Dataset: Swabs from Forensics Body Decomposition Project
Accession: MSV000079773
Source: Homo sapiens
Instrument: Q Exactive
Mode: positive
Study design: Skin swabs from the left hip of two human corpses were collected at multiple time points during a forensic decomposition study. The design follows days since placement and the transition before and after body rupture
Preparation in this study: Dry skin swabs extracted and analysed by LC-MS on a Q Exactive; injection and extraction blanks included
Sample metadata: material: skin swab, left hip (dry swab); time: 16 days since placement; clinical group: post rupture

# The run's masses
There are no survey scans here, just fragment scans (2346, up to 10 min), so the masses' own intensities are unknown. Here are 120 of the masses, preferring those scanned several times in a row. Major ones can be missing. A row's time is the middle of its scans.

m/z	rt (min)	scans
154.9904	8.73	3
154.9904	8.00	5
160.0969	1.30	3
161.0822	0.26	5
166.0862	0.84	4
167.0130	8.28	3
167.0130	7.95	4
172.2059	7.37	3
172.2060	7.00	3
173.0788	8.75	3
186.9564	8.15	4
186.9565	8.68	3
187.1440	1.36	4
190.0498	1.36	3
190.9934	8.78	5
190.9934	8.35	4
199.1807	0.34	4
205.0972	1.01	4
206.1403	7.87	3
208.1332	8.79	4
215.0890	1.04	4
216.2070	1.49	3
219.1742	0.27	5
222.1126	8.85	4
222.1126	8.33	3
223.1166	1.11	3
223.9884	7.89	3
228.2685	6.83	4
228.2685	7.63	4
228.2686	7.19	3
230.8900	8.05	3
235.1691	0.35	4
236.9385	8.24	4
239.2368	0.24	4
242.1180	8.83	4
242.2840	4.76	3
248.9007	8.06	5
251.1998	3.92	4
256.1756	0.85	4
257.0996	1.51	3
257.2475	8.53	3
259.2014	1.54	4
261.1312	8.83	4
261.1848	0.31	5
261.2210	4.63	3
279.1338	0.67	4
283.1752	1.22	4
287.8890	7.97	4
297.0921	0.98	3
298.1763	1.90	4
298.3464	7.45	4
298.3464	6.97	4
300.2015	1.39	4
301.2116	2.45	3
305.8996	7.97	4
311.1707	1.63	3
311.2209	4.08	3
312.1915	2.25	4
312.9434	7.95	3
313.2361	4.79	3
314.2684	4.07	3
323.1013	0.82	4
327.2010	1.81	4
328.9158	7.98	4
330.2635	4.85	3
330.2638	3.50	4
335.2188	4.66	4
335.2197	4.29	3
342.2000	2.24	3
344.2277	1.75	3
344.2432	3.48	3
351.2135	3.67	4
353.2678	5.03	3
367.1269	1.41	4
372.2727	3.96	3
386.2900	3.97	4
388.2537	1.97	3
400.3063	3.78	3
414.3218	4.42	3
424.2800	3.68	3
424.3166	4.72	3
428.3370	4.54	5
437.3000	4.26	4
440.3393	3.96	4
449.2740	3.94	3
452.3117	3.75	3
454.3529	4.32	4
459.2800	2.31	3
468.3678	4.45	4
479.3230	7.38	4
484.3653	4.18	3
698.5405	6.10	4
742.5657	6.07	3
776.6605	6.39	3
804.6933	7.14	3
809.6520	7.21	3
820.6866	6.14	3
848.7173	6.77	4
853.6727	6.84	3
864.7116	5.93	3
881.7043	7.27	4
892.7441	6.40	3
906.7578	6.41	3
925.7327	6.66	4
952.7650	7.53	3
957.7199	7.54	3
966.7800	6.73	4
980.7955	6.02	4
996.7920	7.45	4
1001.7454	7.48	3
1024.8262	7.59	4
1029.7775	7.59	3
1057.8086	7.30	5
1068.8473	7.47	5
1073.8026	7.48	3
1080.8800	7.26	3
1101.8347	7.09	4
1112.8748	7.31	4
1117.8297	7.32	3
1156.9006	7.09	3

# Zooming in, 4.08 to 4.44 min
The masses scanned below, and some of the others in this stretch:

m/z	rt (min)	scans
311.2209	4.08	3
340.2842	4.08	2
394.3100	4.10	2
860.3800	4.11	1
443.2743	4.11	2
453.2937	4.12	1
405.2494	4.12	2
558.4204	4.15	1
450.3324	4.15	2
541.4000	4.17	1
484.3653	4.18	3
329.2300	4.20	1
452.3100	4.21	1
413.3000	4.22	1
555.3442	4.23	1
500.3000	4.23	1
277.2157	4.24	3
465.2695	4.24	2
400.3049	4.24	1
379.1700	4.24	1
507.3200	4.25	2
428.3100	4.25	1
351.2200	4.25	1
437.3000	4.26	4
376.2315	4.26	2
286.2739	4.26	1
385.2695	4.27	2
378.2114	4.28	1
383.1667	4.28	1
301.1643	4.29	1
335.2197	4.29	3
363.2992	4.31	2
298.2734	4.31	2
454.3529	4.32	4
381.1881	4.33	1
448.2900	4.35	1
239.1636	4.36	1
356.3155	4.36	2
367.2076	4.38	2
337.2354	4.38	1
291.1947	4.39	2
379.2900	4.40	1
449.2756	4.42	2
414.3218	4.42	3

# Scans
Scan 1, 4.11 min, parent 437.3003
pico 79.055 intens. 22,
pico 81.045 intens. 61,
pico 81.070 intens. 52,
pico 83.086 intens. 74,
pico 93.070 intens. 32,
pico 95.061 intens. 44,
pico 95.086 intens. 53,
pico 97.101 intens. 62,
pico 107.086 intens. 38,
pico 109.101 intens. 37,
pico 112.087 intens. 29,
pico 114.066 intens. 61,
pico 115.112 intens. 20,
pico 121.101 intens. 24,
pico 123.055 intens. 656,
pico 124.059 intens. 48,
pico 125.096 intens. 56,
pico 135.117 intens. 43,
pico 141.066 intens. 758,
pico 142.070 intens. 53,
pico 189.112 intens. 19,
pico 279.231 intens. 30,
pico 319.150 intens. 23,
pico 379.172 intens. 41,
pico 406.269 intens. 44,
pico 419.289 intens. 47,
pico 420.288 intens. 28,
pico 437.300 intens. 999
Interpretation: Ion C24H41N2O5+, likely [M+H]+ of C24H40N2O5; structure open. (p = 0.75).
Peaks: m/z 81.045 C4H5N2+; m/z 81.070 C6H9+; m/z 83.086 C6H11+; m/z 93.070 C7H9+; m/z 95.061 C5H7N2+; m/z 95.086 C7H11+; m/z 97.101 C7H13+; m/z 107.086 C8H11+; m/z 109.101 C8H13+; m/z 123.055 C6H7N2O+; m/z 125.096 C8H13O+; m/z 135.117 C10H15+; m/z 141.066 C6H9N2O2+; m/z 279.231 C18H31O2+ (C6H10N2O3 lost); m/z 419.289 C24H39N2O4+ (H2O lost); m/z 437.300 C24H41N2O5+ (precursor)

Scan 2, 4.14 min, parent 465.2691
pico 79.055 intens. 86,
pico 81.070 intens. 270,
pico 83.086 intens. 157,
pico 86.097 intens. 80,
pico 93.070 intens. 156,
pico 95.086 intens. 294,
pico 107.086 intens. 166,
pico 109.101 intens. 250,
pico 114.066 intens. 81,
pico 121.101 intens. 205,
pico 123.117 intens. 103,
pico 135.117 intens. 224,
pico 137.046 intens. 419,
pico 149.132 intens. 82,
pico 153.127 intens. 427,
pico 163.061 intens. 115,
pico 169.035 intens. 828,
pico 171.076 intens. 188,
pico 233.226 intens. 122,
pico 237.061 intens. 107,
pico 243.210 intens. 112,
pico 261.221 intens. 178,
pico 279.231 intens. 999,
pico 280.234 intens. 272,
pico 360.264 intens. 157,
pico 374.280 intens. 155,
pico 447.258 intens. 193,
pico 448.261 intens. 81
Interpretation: Formula candidates: C23H37N4O6+ 0.22. Small ions: 171.076 C7H11N2O3+, 149.132 C11H17+, 135.117 C10H15+, 123.117 C9H15+, 121.101 C9H13+, 109.101 C8H13+, 107.086 C8H11+, 95.086 C7H11+, 93.070 C7H9+, 86.097 C5H12N+, 83.086 C6H11+, 81.070 C6H9+, 79.055 C6H7+.

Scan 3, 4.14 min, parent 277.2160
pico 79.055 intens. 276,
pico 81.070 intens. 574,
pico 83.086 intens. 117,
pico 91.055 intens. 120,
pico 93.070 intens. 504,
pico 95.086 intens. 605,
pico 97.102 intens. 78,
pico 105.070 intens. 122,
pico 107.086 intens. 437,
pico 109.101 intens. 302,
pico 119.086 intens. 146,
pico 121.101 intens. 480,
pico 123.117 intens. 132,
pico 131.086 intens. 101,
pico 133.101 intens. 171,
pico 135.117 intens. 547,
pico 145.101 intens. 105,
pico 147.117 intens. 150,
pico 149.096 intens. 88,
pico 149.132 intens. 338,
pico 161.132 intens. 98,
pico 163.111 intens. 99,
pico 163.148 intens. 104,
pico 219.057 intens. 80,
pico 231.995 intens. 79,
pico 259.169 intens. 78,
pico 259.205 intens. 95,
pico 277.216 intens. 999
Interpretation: The ion is C18H29O2+. (p = 1.00).
Peaks: m/z 79.055 C6H7+ (C12H22O2 lost); m/z 81.070 C6H9+ (C12H20O2 lost); m/z 83.086 C6H11+ (C12H18O2 lost); m/z 91.055 C7H7+ (C11H22O2 lost); m/z 93.070 C7H9+ (C11H20O2 lost); m/z 95.086 C7H11+ (C11H18O2 lost); m/z 97.102 C7H13+ (C11H16O2 lost); m/z 105.070 C8H9+ (C10H20O2 lost); m/z 107.086 C8H11+ (C10H18O2 lost); m/z 109.101 C8H13+ (C10H16O2 lost); m/z 119.086 C9H11+ (C9H18O2 lost); m/z 121.101 C9H13+ (C9H16O2 lost); m/z 123.117 C9H15+ (C9H14O2 lost); m/z 131.086 C10H11+ (C8H18O2 lost); m/z 133.101 C10H13+ (C8H16O2 lost); m/z 135.117 C10H15+ (C8H14O2 lost); m/z 145.101 C11H13+ (C7H16O2 lost); m/z 147.117 C11H15+ (C7H14O2 lost); m/z 149.096 C10H13O+ (C8H16O lost); m/z 149.132 C11H17+ (C7H12O2 lost); m/z 161.132 C12H17+ (C6H12O2 lost); m/z 163.111 C11H15O+ (C7H14O lost); m/z 163.148 C12H19+ (C6H10O2 lost); m/z 259.205 C18H27O+ (H2O lost); m/z 277.216 C18H29O2+ (precursor)

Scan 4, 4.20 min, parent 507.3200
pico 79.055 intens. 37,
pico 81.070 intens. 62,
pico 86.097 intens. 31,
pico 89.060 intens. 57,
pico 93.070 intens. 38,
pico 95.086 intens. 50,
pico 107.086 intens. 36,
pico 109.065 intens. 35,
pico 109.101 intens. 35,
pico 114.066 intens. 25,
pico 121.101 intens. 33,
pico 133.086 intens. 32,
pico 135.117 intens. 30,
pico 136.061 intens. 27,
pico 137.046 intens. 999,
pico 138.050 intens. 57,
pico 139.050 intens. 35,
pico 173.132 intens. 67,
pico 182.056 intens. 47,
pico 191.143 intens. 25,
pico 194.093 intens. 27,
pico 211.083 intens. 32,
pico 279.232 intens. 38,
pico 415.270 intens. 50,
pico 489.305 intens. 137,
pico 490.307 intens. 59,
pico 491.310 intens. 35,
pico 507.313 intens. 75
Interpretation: Small ions: 173.132 C13H17+, 95.086 C7H11+, 89.060 C4H9O2+, 81.070 C6H9+.

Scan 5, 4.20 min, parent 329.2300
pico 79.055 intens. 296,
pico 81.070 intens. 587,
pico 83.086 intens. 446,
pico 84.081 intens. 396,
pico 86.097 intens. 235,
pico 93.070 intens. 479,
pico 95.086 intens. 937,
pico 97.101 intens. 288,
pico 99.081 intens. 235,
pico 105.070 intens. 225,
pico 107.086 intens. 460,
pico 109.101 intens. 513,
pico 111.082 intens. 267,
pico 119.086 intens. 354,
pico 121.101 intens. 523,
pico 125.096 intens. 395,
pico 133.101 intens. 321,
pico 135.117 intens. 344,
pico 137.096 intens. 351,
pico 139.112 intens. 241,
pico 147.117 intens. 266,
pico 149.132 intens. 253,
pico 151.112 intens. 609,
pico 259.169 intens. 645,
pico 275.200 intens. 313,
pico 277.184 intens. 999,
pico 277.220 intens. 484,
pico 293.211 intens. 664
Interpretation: Neutral losses: 2 H2O to 293.211, 3 H2O to 275.200. Small ions: 149.132 C11H17+, 147.117 C11H15+, 135.117 C10H15+, 133.101 C10H13+, 121.101 C9H13+, 119.086 C9H11+, 109.101 C8H13+, 107.086 C8H11+, 105.070 C8H9+, 99.081 C6H11O+, 97.101 C7H13+, 95.086 C7H11+, 93.070 C7H9+, 86.097 C5H12N+, 84.081 C5H10N+, 83.086 C6H11+, 81.070 C6H9+, 79.055 C6H7+.

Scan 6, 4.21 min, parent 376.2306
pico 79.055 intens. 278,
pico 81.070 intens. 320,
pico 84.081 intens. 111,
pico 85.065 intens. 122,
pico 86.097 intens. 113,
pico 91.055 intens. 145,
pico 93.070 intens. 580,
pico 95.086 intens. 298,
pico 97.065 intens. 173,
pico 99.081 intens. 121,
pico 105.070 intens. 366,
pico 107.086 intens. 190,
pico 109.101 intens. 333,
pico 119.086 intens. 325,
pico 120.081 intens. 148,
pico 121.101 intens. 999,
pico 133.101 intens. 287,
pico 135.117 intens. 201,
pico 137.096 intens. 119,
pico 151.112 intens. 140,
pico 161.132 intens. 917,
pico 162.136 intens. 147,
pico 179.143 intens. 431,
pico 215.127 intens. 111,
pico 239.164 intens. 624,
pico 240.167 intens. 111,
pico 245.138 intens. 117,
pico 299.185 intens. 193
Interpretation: Ion C18H34NO7+, likely [M+NH4]+ of C18H30O7; structure open. (p = 0.97).
Peaks: m/z 79.055 C6H7+; m/z 81.070 C6H9+; m/z 85.065 C5H9O+; m/z 91.055 C7H7+; m/z 93.070 C7H9+; m/z 95.086 C7H11+; m/z 97.065 C6H9O+; m/z 99.081 C6H11O+; m/z 105.070 C8H9+; m/z 107.086 C8H11+; m/z 109.101 C8H13+; m/z 119.086 C9H11+; m/z 121.101 C9H13+; m/z 133.101 C10H13+; m/z 135.117 C10H15+; m/z 137.096 C9H13O+; m/z 151.112 C10H15O+; m/z 161.132 C12H17+; m/z 179.143 C12H19O+ (C6H15NO6 lost); m/z 215.127 C11H19O4+ (C7H15NO3 lost); m/z 239.164 C14H23O3+ (C4H11NO4 lost); m/z 245.138 C12H21O5+ (C6H13NO2 lost); m/z 299.185 C16H27O5+ (C2H7NO2 lost)

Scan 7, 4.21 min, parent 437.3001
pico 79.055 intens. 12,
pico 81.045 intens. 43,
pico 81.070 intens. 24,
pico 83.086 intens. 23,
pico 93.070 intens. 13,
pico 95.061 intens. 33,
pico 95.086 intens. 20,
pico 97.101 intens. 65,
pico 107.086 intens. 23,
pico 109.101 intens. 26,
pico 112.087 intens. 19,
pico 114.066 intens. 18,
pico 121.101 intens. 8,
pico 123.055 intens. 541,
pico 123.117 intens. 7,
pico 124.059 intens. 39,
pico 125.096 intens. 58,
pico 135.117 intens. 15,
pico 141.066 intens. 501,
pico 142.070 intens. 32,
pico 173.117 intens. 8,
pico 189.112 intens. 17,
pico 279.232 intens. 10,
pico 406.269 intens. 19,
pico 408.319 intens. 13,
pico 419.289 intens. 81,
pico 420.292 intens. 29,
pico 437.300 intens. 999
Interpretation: Ion C24H41N2O5+, likely [M+H]+ of C24H40N2O5; structure open. (p = 0.77).
Peaks: m/z 81.045 C4H5N2+; m/z 81.070 C6H9+; m/z 83.086 C6H11+; m/z 95.061 C5H7N2+; m/z 97.101 C7H13+; m/z 107.086 C8H11+; m/z 109.101 C8H13+; m/z 123.055 C6H7N2O+; m/z 125.096 C8H13O+; m/z 141.066 C6H9N2O2+; m/z 419.289 C24H39N2O4+ (H2O lost); m/z 437.300 C24H41N2O5+ (precursor)

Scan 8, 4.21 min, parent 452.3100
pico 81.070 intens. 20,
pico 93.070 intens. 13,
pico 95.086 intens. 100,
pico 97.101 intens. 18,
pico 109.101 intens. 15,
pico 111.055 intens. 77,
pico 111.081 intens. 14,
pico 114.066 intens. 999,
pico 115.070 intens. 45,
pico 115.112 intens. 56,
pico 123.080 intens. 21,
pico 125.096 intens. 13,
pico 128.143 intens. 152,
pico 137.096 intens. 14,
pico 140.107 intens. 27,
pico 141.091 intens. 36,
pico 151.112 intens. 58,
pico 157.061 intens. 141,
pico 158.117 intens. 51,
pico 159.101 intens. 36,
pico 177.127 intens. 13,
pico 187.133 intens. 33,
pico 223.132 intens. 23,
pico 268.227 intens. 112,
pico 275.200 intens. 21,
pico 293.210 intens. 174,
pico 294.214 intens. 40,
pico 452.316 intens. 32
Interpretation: Ion formula probably C24H42N3O5+. A better scan would help confirm this. (p = 0.67).
Candidates for C24H41N3O5 [M+H]+, with the chance of each: O=C(O)CCCCCCCCCCCCCCCCC(=O)NC(Cc1cnc[nH]1)C(=O)O (in silico): 7%; O=C(CCCCCCCC1OC1CCCCCCCCO)NC(Cc1cnc[nH]1)C(=O)O (in silico): 3%; other: 90%
Peaks: m/z 95.086 C7H11+; m/z 111.055 C5H7N2O+; m/z 114.066 C4H8N3O+; m/z 115.112 C7H15O+; m/z 128.143 C8H18N+; m/z 151.112 C10H15O+; m/z 157.061 C6H9N2O3+; m/z 158.117 C8H16NO2+; m/z 268.227 C16H30NO2+ (C8H12N2O3 lost); m/z 293.210 C18H29O3+ (C6H13N3O2 lost); m/z 452.316 C24H42N3O5+ (precursor)

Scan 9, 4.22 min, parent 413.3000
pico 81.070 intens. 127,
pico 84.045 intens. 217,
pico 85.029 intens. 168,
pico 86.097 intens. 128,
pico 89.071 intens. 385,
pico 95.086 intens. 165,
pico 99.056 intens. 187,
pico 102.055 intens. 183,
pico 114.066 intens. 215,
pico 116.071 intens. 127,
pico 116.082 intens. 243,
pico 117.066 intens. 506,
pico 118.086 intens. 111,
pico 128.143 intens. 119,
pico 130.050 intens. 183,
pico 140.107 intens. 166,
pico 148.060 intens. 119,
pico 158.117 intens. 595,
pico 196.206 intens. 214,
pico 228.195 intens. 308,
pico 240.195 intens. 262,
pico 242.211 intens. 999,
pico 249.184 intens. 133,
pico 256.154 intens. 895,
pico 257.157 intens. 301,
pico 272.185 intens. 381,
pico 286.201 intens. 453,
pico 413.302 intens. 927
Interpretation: Formula candidates: C22H41N2O5+ 0.57. The first would be C22H40N2O5 as [M+H]+. If C22H41N2O5+: fragment formulas: 286.201 C15H28NO4+, 272.185 C14H26NO4+, 256.154 C13H22NO4+, 249.184 C16H25O2+, 242.211 C14H28NO2+, 240.195 C14H26NO2+, 228.195 C13H26NO2+, 196.206 C13H26N+, 158.117 C8H16NO2+, 148.060 C5H10NO4+, 140.107 C8H14NO+, 130.050 C5H8NO3+, 128.143 C8H18N+, 118.086 C5H12NO2+, 117.066 C4H9N2O2+, 116.071 C5H10NO2+, 102.055 C4H8NO2+, 99.056 C4H7N2O+, 95.086 C7H11+, 89.071 C3H9N2O+, 86.097 C5H12N+, 85.029 C4H5O2+, 84.045 C4H6NO+, 81.070 C6H9+.

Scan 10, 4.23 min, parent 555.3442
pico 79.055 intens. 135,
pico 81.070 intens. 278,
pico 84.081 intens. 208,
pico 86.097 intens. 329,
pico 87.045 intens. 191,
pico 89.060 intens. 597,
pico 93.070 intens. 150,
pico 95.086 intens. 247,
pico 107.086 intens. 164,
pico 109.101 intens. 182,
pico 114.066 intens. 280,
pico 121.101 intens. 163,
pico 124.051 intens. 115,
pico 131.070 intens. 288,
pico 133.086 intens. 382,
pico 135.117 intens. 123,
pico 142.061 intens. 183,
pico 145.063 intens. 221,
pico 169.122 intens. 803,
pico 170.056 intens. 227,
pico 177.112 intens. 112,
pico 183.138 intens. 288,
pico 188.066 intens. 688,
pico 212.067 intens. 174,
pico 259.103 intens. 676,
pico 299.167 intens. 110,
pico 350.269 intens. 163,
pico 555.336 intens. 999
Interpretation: Small ions: 170.056 C6H8N3O3+, 142.061 C5H8N3O2+, 135.117 C10H15+, 124.051 C5H6N3O+, 121.101 C9H13+, 109.101 C8H13+, 107.086 C8H11+, 95.086 C7H11+, 93.070 C7H9+, 89.060 C4H9O2+, 87.045 C4H7O2+, 86.097 C5H12N+, 84.081 C5H10N+, 81.070 C6H9+, 79.055 C6H7+.

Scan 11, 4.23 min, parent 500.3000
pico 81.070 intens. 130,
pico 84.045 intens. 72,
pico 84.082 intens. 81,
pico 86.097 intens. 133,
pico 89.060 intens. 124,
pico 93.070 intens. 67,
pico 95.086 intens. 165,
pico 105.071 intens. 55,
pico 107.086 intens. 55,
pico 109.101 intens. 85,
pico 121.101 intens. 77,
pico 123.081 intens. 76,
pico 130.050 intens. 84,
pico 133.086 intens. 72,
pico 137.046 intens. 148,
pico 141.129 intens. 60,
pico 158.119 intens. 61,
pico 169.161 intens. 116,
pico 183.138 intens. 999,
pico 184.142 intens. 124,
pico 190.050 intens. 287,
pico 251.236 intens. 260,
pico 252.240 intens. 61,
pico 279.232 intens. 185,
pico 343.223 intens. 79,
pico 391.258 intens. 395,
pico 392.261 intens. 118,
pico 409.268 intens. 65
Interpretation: Small ions: 130.050 C5H8NO3+, 121.101 C9H13+, 109.101 C8H13+, 107.086 C8H11+, 95.086 C7H11+, 93.070 C7H9+, 89.060 C4H9O2+, 86.097 C5H12N+, 84.045 C4H6NO+, 81.070 C6H9+.

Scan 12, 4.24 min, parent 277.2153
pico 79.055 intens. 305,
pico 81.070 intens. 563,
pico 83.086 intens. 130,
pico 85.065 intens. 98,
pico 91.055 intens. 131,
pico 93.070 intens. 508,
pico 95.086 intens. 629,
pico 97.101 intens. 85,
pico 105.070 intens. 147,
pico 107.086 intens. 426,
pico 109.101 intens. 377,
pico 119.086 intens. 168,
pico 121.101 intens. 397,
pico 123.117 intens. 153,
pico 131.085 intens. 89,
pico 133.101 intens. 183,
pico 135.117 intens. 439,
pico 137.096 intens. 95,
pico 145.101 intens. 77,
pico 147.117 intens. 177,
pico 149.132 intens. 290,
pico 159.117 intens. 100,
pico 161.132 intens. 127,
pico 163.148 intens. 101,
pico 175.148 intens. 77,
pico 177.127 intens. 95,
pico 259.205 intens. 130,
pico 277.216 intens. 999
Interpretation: The ion is C18H29O2+. (p = 1.00).
Peaks: m/z 79.055 C6H7+ (C12H22O2 lost); m/z 81.070 C6H9+ (C12H20O2 lost); m/z 83.086 C6H11+ (C12H18O2 lost); m/z 85.065 C5H9O+ (C13H20O lost); m/z 91.055 C7H7+ (C11H22O2 lost); m/z 93.070 C7H9+ (C11H20O2 lost); m/z 95.086 C7H11+ (C11H18O2 lost); m/z 97.101 C7H13+ (C11H16O2 lost); m/z 105.070 C8H9+ (C10H20O2 lost); m/z 107.086 C8H11+ (C10H18O2 lost); m/z 109.101 C8H13+ (C10H16O2 lost); m/z 119.086 C9H11+ (C9H18O2 lost); m/z 121.101 C9H13+ (C9H16O2 lost); m/z 123.117 C9H15+ (C9H14O2 lost); m/z 131.085 C10H11+ (C8H18O2 lost); m/z 133.101 C10H13+ (C8H16O2 lost); m/z 135.117 C10H15+ (C8H14O2 lost); m/z 137.096 C9H13O+ (C9H16O lost); m/z 145.101 C11H13+ (C7H16O2 lost); m/z 147.117 C11H15+ (C7H14O2 lost); m/z 149.132 C11H17+ (C7H12O2 lost); m/z 159.117 C12H15+ (C6H14O2 lost); m/z 161.132 C12H17+ (C6H12O2 lost); m/z 163.148 C12H19+ (C6H10O2 lost); m/z 175.148 C13H19+ (C5H10O2 lost); m/z 177.127 C12H17O+ (C6H12O lost); m/z 259.205 C18H27O+ (H2O lost); m/z 277.216 C18H29O2+ (precursor)

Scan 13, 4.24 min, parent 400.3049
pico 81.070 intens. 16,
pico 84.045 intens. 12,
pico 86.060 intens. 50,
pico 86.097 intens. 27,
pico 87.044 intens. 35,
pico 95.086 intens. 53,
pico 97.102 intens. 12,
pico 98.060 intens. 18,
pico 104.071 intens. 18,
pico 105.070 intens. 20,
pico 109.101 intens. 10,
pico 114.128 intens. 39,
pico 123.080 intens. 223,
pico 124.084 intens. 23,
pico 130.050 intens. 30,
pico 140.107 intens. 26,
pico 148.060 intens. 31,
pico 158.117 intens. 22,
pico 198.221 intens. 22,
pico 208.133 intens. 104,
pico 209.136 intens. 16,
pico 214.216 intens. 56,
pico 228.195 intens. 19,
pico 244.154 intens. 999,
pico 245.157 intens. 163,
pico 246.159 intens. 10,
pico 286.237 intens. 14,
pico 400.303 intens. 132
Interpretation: Ion formula probably C22H42NO5+. A better scan would help confirm this. (p = 0.72).
Peaks: m/z 86.060 C4H8NO+; m/z 95.086 C7H11+; m/z 123.080 C8H11O+; m/z 208.133 C12H18NO2+; m/z 214.216 C13H28NO+ (C9H14O4 lost); m/z 244.154 C12H22NO4+ (C10H20O lost); m/z 400.303 C22H42NO5+ (precursor)

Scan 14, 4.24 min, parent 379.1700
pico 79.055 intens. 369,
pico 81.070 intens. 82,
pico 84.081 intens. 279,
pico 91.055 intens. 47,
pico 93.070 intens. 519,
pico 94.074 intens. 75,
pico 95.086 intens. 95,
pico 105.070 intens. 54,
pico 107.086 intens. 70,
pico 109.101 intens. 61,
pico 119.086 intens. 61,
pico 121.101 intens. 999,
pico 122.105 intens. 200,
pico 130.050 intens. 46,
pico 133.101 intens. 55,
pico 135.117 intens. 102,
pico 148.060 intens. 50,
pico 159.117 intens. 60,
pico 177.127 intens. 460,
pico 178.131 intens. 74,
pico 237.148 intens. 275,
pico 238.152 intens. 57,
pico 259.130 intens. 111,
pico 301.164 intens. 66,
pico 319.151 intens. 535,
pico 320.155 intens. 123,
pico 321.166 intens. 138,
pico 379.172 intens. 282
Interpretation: Formula candidates: C15H27N2O9+ 0.46. Neutral losses: C2H4O2 to 319.151. Small ions: 159.117 C12H15+, 135.117 C10H15+, 133.101 C10H13+, 121.101 C9H13+, 119.086 C9H11+, 109.101 C8H13+, 107.086 C8H11+, 105.070 C8H9+, 95.086 C7H11+, 93.070 C7H9+, 84.081 C5H10N+, 81.070 C6H9+, 79.055 C6H7+.

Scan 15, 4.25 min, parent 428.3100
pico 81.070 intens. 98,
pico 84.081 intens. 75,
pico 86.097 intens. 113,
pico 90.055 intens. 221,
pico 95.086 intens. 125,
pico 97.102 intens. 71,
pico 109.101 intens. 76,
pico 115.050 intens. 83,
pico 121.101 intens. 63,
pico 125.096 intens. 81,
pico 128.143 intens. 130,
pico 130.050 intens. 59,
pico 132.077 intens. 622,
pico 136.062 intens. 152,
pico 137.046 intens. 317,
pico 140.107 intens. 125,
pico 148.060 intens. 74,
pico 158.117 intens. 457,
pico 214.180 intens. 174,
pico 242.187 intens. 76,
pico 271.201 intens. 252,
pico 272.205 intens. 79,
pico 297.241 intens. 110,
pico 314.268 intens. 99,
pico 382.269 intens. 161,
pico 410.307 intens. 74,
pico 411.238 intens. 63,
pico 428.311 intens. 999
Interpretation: Neutral losses: C2H6O to 382.269. Small ions: 130.050 C5H8NO3+, 128.143 C8H18N+, 121.101 C9H13+, 115.050 C4H7N2O2+, 109.101 C8H13+, 97.102 C7H13+, 95.086 C7H11+, 90.055 C3H8NO2+, 86.097 C5H12N+, 84.081 C5H10N+, 81.070 C6H9+.

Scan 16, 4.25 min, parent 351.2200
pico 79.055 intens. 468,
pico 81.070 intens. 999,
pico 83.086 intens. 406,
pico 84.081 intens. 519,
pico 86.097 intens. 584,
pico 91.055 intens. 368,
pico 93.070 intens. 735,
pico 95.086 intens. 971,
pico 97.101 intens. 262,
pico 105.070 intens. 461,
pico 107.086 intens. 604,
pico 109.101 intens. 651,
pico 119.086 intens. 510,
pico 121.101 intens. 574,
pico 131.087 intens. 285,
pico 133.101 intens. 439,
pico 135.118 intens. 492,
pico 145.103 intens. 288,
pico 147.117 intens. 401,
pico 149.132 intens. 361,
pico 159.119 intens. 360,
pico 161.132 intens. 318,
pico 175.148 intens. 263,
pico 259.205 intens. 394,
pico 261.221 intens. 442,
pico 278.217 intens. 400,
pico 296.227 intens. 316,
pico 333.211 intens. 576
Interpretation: Formula candidates: C18H31N4OS+ 0.09. Neutral losses: H2O to 333.211. Small ions: 161.132 C12H17+, 149.132 C11H17+, 147.117 C11H15+, 133.101 C10H13+, 121.101 C9H13+, 119.086 C9H11+, 109.101 C8H13+, 107.086 C8H11+, 105.070 C8H9+, 97.101 C7H13+, 95.086 C7H11+, 93.070 C7H9+, 91.055 C7H7+, 86.097 C5H12N+, 84.081 C5H10N+, 83.086 C6H11+, 81.070 C6H9+, 79.055 C6H7+.

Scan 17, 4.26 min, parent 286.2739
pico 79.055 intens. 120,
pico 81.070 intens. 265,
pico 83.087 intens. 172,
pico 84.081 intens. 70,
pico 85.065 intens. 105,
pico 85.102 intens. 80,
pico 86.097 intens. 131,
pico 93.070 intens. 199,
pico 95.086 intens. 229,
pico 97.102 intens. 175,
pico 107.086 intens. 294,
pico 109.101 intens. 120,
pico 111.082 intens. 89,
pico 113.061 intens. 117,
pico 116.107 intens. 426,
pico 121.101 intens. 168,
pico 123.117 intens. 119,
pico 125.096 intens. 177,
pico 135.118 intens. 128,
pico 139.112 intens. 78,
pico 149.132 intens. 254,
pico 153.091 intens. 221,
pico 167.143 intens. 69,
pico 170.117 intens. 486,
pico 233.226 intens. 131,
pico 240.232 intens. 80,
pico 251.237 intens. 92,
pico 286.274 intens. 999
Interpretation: The ion is C17H36NO2+. (p = 1.00).
Peaks: m/z 79.055 C6H7+; m/z 81.070 C6H9+; m/z 84.081 C5H10N+; m/z 85.065 C5H9O+; m/z 85.102 C6H13+; m/z 86.097 C5H12N+; m/z 93.070 C7H9+; m/z 95.086 C7H11+; m/z 97.102 C7H13+ (C10H23NO2 lost); m/z 107.086 C8H11+; m/z 109.101 C8H13+; m/z 116.107 C6H14NO+ (C11H22O lost); m/z 121.101 C9H13+; m/z 123.117 C9H15+; m/z 125.096 C8H13O+; m/z 139.112 C9H15O+; m/z 149.132 C11H17+; m/z 233.226 C17H29+ (2 H2O + NH3 lost); m/z 240.232 C15H30NO+ (C2H6O lost); m/z 251.237 C17H31O+ (H2O + NH3 lost); m/z 286.274 C17H36NO2+ (precursor)

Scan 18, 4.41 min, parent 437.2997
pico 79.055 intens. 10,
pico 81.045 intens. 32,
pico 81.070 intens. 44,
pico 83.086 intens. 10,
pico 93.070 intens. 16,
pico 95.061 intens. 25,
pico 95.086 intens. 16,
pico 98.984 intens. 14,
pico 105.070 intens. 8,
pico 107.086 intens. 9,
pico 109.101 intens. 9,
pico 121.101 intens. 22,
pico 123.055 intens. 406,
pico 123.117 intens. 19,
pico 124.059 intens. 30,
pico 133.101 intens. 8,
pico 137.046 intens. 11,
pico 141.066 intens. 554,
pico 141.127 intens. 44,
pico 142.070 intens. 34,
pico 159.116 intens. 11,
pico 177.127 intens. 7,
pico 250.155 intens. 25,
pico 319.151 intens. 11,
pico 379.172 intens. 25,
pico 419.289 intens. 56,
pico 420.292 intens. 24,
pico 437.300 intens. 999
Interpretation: Ion C24H41N2O5+, likely [M+H]+ of C24H40N2O5; structure open. (p = 0.76).
Peaks: m/z 81.045 C4H5N2+; m/z 81.070 C6H9+; m/z 95.061 C5H7N2+; m/z 123.055 C6H7N2O+; m/z 141.066 C6H9N2O2+; m/z 141.127 C9H17O+; m/z 419.289 C24H39N2O4+ (H2O lost); m/z 437.300 C24H41N2O5+ (precursor)

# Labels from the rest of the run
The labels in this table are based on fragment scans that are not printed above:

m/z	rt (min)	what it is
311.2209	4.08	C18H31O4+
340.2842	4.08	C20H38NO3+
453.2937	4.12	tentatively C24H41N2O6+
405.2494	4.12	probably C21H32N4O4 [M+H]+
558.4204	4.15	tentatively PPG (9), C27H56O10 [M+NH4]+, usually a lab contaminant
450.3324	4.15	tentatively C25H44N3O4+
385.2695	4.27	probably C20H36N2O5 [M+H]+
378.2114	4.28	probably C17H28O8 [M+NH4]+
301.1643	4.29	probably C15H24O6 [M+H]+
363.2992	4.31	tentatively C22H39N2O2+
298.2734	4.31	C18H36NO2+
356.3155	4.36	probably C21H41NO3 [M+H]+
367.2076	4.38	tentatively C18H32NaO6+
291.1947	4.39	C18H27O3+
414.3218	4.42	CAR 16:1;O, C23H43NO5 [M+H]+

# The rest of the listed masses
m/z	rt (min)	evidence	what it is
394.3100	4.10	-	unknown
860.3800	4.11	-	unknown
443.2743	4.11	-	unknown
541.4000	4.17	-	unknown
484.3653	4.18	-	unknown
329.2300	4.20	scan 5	unknown
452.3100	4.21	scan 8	tentatively C24H42N3O5+
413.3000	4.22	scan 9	unknown
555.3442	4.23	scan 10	unknown
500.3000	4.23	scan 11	unknown
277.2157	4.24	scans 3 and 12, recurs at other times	C18H29O2+ (perhaps background, or a peak's tail)
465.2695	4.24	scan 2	unknown
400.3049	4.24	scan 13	tentatively C22H42NO5+
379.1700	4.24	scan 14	unknown
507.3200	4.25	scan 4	unknown
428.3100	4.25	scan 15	unknown
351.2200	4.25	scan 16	unknown
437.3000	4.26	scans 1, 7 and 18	probably C24H40N2O5 [M+H]+
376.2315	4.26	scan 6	probably C18H30O7 [M+NH4]+
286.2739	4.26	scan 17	C17H36NO2+
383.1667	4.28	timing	probably [M+Na]+ of the molecule that gives 378.2114 (C17H28O8)
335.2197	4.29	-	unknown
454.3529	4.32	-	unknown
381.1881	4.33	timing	probably [M+Na]+ of the molecule that gives 376.2315 (C18H30O7)
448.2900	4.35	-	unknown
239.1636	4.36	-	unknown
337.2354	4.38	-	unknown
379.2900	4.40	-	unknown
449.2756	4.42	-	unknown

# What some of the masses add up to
- At 4.26 min, 2 masses probably come from one molecule, C18H30O7: 376.2315 [M+NH4]+ and 381.1881 [M+Na]+.
- At 4.28 min, 2 masses probably come from one molecule, C17H28O8: 378.2114 [M+NH4]+ and 383.1667 [M+Na]+.